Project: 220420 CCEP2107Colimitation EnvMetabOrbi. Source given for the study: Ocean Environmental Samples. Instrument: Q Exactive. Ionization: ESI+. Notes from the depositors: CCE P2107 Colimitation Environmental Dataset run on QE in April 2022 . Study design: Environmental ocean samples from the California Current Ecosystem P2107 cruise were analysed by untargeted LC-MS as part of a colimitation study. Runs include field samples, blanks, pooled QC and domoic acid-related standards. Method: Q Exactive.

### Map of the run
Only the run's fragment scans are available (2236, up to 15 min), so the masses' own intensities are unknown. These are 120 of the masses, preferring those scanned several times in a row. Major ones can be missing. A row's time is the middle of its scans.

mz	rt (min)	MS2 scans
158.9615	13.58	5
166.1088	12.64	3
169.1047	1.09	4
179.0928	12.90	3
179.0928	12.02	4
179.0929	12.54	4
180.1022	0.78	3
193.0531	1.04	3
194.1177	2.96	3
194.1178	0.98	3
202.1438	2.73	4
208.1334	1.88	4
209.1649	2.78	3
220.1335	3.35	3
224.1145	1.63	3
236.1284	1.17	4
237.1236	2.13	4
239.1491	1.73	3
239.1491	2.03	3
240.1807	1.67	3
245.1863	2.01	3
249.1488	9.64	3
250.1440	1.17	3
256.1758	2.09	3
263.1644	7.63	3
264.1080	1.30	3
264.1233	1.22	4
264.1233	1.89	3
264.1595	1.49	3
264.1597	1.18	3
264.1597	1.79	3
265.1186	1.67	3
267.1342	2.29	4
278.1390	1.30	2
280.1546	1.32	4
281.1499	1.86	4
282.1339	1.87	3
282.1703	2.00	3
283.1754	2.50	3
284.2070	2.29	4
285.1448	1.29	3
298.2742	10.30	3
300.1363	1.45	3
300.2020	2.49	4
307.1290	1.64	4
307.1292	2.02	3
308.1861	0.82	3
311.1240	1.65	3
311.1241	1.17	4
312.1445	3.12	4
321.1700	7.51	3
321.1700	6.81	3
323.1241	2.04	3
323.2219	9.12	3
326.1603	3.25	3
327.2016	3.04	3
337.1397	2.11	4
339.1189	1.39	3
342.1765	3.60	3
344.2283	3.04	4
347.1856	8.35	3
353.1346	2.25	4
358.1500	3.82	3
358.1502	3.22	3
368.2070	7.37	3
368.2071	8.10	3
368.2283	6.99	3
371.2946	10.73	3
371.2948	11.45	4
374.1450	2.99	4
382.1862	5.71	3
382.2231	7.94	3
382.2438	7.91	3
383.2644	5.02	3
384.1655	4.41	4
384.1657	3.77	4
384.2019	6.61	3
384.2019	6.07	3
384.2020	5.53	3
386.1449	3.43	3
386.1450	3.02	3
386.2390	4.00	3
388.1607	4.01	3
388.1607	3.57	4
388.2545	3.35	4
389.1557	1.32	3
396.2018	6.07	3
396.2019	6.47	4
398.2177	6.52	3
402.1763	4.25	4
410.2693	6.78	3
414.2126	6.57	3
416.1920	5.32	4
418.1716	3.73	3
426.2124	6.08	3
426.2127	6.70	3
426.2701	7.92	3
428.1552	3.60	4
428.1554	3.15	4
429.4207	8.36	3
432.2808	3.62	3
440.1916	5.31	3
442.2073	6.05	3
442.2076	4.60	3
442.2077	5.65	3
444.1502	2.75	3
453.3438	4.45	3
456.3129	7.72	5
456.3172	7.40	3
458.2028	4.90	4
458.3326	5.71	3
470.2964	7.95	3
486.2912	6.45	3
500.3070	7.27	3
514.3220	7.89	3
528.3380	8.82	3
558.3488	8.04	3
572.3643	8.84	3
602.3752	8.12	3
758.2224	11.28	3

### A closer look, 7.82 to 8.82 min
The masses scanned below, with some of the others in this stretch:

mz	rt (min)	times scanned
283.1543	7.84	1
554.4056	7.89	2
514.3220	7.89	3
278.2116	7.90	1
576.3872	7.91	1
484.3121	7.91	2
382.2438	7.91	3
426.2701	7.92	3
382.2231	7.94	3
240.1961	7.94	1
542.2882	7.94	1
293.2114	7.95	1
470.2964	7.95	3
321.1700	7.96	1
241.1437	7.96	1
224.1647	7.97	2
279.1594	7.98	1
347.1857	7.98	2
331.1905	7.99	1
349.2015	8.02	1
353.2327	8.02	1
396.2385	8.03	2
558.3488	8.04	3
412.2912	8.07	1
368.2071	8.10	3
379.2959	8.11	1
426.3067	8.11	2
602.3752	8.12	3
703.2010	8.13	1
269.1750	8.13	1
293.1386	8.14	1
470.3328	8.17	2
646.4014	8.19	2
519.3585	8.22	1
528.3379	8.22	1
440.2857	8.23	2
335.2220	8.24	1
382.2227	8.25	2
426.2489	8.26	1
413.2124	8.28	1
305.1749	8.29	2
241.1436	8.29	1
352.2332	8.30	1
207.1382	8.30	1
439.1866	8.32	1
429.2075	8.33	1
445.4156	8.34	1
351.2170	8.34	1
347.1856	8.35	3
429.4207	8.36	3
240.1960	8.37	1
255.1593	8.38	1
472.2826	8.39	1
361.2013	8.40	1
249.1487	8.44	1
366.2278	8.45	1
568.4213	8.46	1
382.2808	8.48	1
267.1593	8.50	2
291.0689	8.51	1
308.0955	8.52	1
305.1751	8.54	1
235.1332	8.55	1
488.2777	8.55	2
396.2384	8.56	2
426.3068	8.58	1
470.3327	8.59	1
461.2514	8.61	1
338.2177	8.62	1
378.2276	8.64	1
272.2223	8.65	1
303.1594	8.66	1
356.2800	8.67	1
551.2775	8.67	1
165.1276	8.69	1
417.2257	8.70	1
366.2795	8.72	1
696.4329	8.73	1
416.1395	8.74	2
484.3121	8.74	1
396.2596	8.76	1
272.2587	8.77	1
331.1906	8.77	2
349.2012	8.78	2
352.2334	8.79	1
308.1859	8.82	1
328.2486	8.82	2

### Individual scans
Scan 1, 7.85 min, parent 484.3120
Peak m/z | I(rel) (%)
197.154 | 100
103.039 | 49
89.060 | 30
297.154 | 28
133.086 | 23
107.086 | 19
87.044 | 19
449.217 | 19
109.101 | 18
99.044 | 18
Best ion formula, uncertain: C22H46NO10+.

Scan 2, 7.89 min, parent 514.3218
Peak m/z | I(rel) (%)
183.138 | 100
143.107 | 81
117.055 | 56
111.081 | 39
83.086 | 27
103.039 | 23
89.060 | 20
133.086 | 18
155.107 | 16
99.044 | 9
Ion C23H48NO11+, likely [M+NH4]+ of C23H44O11; structure open. This scan alone may not settle the call.

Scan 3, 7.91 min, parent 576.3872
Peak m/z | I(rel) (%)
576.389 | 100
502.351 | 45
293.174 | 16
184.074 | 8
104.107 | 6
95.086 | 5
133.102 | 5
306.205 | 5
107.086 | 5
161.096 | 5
Ion C31H55NNaO7+, likely [M+Na]+ of C31H55NO7; structure open.

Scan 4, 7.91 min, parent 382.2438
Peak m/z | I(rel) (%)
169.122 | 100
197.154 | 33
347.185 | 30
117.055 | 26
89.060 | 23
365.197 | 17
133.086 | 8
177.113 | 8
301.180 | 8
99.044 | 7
Ion C17H36NO8+, likely [M+NH4]+ of C17H32O8; structure open. This scan alone may not settle the call.

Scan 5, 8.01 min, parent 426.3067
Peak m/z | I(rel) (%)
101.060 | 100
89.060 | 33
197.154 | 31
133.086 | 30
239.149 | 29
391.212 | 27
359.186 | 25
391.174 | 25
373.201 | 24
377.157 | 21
Ion C20H44NO8+, likely [M+NH4]+ of C20H40O8; structure open. This scan alone may not settle the call.

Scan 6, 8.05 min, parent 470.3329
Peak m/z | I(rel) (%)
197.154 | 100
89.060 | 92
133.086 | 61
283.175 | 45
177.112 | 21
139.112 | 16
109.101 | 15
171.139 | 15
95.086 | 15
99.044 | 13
Ion C22H48NO9+, likely [M+NH4]+ of C22H44O9; structure open. This scan alone may not settle the call.
Possible structures for C22H44O9 [M+NH4]+ (probability): O=C(CCCCCCCCCO)OCCOCCOCCOCCOCCOCCO (in silico) (0.11) | something else (0.89)

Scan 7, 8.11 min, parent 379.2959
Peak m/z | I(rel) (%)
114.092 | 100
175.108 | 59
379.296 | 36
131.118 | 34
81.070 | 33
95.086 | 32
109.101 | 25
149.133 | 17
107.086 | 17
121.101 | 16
Ion C22H39N2O3+, likely [M+H]+ of C22H38N2O3; structure open.

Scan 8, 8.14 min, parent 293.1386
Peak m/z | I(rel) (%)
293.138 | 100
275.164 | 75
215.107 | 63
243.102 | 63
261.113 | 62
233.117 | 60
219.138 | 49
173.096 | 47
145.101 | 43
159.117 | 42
Ion formula C16H21O5+; adduct and structure open.

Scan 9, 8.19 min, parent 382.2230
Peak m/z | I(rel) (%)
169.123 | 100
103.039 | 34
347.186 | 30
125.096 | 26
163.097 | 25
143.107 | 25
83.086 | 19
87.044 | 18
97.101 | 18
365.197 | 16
Ion C20H32NO6+, likely [M+NH4]+ of C20H28O6; structure open.

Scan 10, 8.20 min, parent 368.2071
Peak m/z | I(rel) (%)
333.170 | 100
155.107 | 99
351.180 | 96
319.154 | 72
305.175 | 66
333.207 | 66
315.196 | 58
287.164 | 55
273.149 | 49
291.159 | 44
Ion C19H30NO6+, likely [M+NH4]+ of C19H26O6; structure open.

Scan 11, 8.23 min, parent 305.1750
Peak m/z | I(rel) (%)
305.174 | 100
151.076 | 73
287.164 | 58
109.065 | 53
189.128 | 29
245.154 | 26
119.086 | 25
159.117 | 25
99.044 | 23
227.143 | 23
Ion formula C18H25O4+; adduct and structure open.

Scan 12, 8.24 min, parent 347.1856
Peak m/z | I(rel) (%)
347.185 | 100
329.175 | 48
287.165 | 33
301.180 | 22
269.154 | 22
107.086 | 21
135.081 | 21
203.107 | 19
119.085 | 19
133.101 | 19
Ion formula C20H27O5+; adduct and structure open.

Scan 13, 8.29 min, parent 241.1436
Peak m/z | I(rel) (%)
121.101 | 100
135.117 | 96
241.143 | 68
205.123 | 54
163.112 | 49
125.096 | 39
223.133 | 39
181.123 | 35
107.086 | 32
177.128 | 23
Ion C13H21O4+, likely [M+H]+ of C13H20O4; structure open.

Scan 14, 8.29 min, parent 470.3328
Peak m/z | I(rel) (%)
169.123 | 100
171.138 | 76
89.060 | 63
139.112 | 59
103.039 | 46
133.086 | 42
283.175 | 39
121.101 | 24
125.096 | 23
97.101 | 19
Ion C22H48NO9+, likely [M+NH4]+ of C22H44O9; structure open. This scan alone may not settle the call.

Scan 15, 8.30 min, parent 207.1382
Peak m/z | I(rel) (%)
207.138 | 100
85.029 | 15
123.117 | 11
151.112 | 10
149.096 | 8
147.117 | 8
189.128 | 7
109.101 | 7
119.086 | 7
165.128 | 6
Ion formula C13H19O2+; adduct and structure open.

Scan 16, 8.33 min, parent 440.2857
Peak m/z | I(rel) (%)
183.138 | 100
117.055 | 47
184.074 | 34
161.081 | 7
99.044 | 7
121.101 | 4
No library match. No confident formula. Fragments with one fitting formula: 161.081 C7H13O4+, 117.055 C5H9O3+, 99.044 C5H7O2+.

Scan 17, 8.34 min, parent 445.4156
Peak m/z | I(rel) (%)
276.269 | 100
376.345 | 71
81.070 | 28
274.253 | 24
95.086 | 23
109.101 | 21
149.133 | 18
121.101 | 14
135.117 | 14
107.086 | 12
Ion formula C29H53N2O+; adduct and structure open.

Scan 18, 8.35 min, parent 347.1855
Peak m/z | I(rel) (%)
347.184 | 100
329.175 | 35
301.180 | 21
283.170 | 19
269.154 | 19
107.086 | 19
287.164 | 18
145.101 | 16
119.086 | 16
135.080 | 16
Ion formula C20H27O5+; adduct and structure open.

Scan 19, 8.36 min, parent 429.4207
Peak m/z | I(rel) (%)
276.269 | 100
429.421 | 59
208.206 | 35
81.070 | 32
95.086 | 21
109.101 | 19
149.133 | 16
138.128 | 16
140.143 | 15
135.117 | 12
Tentatively CC(C)=CCNCCCCN(CC=C(C)C)CC1C(C)=CCC2C(C)(C)CCCC12C or a related isomer (C29H52N2, [M+H]+).
Possible structures for C29H52N2 [M+H]+ (probability): CC(C)=CCNCCCCN(CC=C(C)C)CC1C(C)=CCC2C(C)(C)CCCC12C (0.19) | CC(C)=CCCC(C)=CCCC(C)=CCNCCCCNCC=C(C)CCC=C(C)C (in silico) (0.10) | something else (0.71)

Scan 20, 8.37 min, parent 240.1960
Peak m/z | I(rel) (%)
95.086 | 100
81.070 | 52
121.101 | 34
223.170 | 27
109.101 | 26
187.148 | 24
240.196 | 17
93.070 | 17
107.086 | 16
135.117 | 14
Ion formula C14H26NO2+; adduct and structure open.

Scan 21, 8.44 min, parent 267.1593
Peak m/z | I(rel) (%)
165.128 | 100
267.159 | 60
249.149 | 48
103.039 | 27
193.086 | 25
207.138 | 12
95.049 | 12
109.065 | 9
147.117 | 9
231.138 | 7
Ion formula C15H23O4+; adduct and structure open.

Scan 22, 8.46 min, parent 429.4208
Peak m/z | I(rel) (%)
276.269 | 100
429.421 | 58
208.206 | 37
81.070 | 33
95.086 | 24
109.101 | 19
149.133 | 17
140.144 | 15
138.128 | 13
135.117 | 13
Tentatively CC(C)=CCNCCCCN(CC=C(C)C)CC1C(C)=CCC2C(C)(C)CCCC12C or a related isomer (C29H52N2, [M+H]+).
Possible structures for C29H52N2 [M+H]+ (probability): CC(C)=CCNCCCCN(CC=C(C)C)CC1C(C)=CCC2C(C)(C)CCCC12C (0.19) | CC(C)=CCCC(C)=CCCC(C)=CCNCCCCNCC=C(C)CCC=C(C)C (in silico) (0.10) | something else (0.71)

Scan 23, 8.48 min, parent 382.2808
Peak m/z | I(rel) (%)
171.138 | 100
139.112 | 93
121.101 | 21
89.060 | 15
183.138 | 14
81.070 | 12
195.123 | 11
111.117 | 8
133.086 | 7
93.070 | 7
Ion C18H40NO7+, likely [M+NH4]+ of C18H36O7; structure open.

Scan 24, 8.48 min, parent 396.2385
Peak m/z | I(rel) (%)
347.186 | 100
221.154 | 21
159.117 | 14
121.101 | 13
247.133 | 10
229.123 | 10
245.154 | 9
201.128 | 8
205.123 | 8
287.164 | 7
Ion C21H34NO6+, likely [M+NH4]+ of C21H30O6; structure open.

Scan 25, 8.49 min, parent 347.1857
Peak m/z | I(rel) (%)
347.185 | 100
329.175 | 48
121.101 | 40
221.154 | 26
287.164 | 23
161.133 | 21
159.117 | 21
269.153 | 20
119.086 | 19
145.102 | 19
Ion formula C20H27O5+; adduct and structure open.

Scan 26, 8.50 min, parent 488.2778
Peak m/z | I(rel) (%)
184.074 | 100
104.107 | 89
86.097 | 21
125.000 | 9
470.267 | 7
Lipid: LPC 16:4 (C24H42NO7P, [M+H]+).

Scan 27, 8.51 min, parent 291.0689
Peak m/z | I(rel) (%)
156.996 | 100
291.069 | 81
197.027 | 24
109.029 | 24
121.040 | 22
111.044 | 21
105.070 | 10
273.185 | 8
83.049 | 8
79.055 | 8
[M+H]+ of C15H14O4S; probably 4-((4-(Allyloxy)phenyl)sulfonyl)phenol, C=CCOc1ccc(S(=O)(=O)c2ccc(O)cc2)cc1 or a near isomer.
Possible structures for C15H14O4S [M+H]+ (probability): 4-((4-(Allyloxy)phenyl)sulfonyl)phenol, C=CCOc1ccc(S(=O)(=O)c2ccc(O)cc2)cc1 (0.27) | 4-(4-hydroxyphenyl)sulfonyl-2-prop-2-enylphenol, C=CCc1cc(S(=O)(=O)c2ccc(O)cc2)ccc1O (0.04) | 4-(4-prop-1-en-2-yloxyphenyl)sulfonylphenol, C=C(C)Oc1ccc(S(=O)(=O)c2ccc(O)cc2)cc1 (0.03) | something else (0.66)

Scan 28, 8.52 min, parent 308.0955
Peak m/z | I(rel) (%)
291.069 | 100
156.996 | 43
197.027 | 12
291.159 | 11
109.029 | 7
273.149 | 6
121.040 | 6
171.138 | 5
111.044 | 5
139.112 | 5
Appears at about the same time as scan 27, and the two masses fit one molecule, C15H14O4S, as [M+H]+ there and [M+NH4]+ here. So this ion is probably C15H18NO4S+.

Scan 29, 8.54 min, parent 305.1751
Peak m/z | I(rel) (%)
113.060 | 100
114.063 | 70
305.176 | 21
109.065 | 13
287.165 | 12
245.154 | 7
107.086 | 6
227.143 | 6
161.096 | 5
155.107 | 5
Ion formula C18H25O4+; adduct and structure open.

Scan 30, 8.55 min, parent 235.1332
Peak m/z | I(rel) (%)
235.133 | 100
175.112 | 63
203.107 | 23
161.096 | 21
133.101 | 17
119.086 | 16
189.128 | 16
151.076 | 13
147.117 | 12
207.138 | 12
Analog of Eremofortin B (CC(C)=C1CC2(C)C(=CC1=O)C1OC1C(O)C2C); mass difference -14.0157, -CH2. Formula C14H18O3, [M+H]+. The scaffold is a hypothesis.

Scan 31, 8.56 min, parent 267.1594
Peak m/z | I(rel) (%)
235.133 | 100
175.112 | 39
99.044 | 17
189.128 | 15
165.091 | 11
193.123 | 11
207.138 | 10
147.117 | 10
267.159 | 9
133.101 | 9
Ion C15H23O4+, likely [M+H]+ of C15H22O4; structure open.

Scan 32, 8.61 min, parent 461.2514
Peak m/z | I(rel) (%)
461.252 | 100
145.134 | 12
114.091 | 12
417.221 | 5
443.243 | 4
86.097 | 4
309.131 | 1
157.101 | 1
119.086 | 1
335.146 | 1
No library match. No confident formula. Fragments with one fitting formula: 157.101 C12H13+, 145.134 C7H17N2O+, 119.086 C9H11+, 114.091 C6H12NO+, 86.097 C5H12N+. Commonly read as 86.097 (leucine or isoleucine immonium), though other structures fit.

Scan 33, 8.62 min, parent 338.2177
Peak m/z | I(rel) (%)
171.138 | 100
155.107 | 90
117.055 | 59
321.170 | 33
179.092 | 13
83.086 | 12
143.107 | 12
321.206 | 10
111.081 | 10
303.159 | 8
Ion C15H32NO7+, likely [M+NH4]+ of C15H28O7; structure open.

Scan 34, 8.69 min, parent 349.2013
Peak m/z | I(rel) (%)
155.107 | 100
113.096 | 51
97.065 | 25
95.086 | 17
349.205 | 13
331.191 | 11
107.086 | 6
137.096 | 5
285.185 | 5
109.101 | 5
Ion formula C20H29O5+; adduct and structure open.

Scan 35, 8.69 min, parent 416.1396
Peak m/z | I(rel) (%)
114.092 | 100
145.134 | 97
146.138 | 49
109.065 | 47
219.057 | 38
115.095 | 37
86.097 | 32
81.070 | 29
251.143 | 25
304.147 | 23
Ion C20H28Cl2NO4+, likely [M+H]+ of C20H27Cl2NO4; structure open.

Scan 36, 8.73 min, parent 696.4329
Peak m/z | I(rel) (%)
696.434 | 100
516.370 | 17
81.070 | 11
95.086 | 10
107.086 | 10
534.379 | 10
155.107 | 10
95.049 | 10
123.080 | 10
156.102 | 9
Best ion formula, uncertain: C37H62NO11+.

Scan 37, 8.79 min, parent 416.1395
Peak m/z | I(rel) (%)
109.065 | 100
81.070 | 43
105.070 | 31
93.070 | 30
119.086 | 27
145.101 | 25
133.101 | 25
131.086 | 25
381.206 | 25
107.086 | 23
Ion C20H28Cl2NO4+, likely [M+H]+ of C20H27Cl2NO4; structure open. This scan alone may not settle the call.

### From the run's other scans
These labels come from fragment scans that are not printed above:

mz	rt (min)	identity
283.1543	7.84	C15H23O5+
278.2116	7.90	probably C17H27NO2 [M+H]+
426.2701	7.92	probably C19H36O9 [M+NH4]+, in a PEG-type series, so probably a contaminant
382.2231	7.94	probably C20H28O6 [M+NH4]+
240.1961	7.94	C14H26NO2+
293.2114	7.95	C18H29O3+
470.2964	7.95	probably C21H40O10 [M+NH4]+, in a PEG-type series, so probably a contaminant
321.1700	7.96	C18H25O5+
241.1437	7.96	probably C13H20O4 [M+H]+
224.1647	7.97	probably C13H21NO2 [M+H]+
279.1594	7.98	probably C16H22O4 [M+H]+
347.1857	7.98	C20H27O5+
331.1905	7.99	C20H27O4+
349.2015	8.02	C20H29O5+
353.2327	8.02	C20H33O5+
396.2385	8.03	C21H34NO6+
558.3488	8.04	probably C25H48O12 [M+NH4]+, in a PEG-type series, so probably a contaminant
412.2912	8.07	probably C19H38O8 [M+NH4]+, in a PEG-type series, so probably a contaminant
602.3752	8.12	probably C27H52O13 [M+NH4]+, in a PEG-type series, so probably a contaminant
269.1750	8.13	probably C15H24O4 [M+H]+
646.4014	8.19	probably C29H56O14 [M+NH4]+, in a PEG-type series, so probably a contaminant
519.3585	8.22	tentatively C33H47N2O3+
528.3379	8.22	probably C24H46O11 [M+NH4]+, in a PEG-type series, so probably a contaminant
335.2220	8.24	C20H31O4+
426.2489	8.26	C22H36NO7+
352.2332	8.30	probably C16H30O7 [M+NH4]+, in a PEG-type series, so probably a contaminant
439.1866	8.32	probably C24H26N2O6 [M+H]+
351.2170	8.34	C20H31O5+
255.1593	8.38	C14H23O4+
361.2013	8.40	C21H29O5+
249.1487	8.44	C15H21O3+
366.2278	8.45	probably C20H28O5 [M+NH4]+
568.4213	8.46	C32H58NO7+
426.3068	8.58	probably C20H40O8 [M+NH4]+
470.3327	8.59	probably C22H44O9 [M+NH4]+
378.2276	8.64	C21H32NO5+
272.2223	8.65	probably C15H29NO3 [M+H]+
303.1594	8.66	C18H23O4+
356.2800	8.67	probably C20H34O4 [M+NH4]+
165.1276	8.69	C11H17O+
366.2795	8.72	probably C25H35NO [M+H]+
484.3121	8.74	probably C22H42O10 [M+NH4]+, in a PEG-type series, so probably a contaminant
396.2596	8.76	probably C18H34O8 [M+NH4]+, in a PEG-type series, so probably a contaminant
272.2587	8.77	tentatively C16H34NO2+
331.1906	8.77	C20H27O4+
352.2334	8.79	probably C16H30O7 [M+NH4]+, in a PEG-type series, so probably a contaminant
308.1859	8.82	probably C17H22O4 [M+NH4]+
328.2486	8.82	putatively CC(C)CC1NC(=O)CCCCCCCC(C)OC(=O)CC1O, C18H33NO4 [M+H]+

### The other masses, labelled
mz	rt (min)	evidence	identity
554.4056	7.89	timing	probably [M+H]+ of the molecule that gives 576.3872 (C31H55NO7)
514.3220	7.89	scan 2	probably C23H44O11 [M+NH4]+, in a PEG-type series, so probably a contaminant
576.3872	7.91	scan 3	probably C31H55NO7 [M+Na]+
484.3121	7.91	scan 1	tentatively C22H46NO10+, in a PEG-type series, so probably a contaminant
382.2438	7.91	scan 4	probably C17H32O8 [M+NH4]+, in a PEG-type series, so probably a contaminant
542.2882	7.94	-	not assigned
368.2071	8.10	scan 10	probably C19H26O6 [M+NH4]+
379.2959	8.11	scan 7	probably C22H38N2O3 [M+H]+
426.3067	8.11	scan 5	probably C20H40O8 [M+NH4]+
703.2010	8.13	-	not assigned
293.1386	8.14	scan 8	C16H21O5+
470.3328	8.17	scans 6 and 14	probably C22H44O9 [M+NH4]+
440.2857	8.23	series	probably an ethoxylated polymer, in a series 44.026 Da apart in neutral mass
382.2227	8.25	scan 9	probably C20H28O6 [M+NH4]+
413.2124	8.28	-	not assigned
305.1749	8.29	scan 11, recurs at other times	C18H25O4+ (perhaps background, or a peak's tail)
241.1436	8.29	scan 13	probably C13H20O4 [M+H]+
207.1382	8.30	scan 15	C13H19O2+
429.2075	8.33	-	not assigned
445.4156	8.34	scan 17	C29H53N2O+
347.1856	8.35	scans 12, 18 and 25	C20H27O5+
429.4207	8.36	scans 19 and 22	tentatively CC(C)=CCNCCCCN(CC=C(C)C)CC1C(C)=CCC2C(C)(C)CCCC12C or an isomer, C29H52N2 [M+H]+
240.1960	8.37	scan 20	C14H26NO2+
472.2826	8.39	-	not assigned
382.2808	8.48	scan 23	probably C18H36O7 [M+NH4]+
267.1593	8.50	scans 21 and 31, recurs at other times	probably C15H22O4 [M+H]+ (perhaps background, or a peak's tail)
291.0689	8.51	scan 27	likely 4-((4-(Allyloxy)phenyl)sulfonyl)phenol or an isomer, C15H14O4S [M+H]+, usually a lab contaminant
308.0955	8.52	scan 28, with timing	probably [M+NH4]+ of the molecule that gives 291.0689 (likely 4-((4-(Allyloxy)phenyl)sulfonyl)phenol or an isomer), usually a lab contaminant
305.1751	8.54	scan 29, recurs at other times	C18H25O4+ (perhaps background, or a peak's tail)
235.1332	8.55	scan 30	probably C14H18O3 [M+H]+
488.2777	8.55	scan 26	LPC 16:4, C24H42NO7P [M+H]+
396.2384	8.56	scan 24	probably C21H30O6 [M+NH4]+
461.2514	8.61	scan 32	not assigned
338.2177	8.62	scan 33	probably C15H28O7 [M+NH4]+
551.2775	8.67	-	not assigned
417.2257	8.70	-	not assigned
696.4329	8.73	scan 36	tentatively C37H62NO11+
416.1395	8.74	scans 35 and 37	probably C20H27Cl2NO4 [M+H]+
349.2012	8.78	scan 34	C20H29O5+

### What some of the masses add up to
- At 7.91 min, 2 masses probably come from one molecule, C31H55NO7: 576.3872 [M+Na]+ and 554.4056 [M+H]+.
- At 8.51 min, 2 masses probably come from one molecule, likely 4-((4-(Allyloxy)phenyl)sulfonyl)phenol or an isomer (C15H14O4S), usually a lab contaminant: 291.0689 [M+H]+ and 308.0955 [M+NH4]+.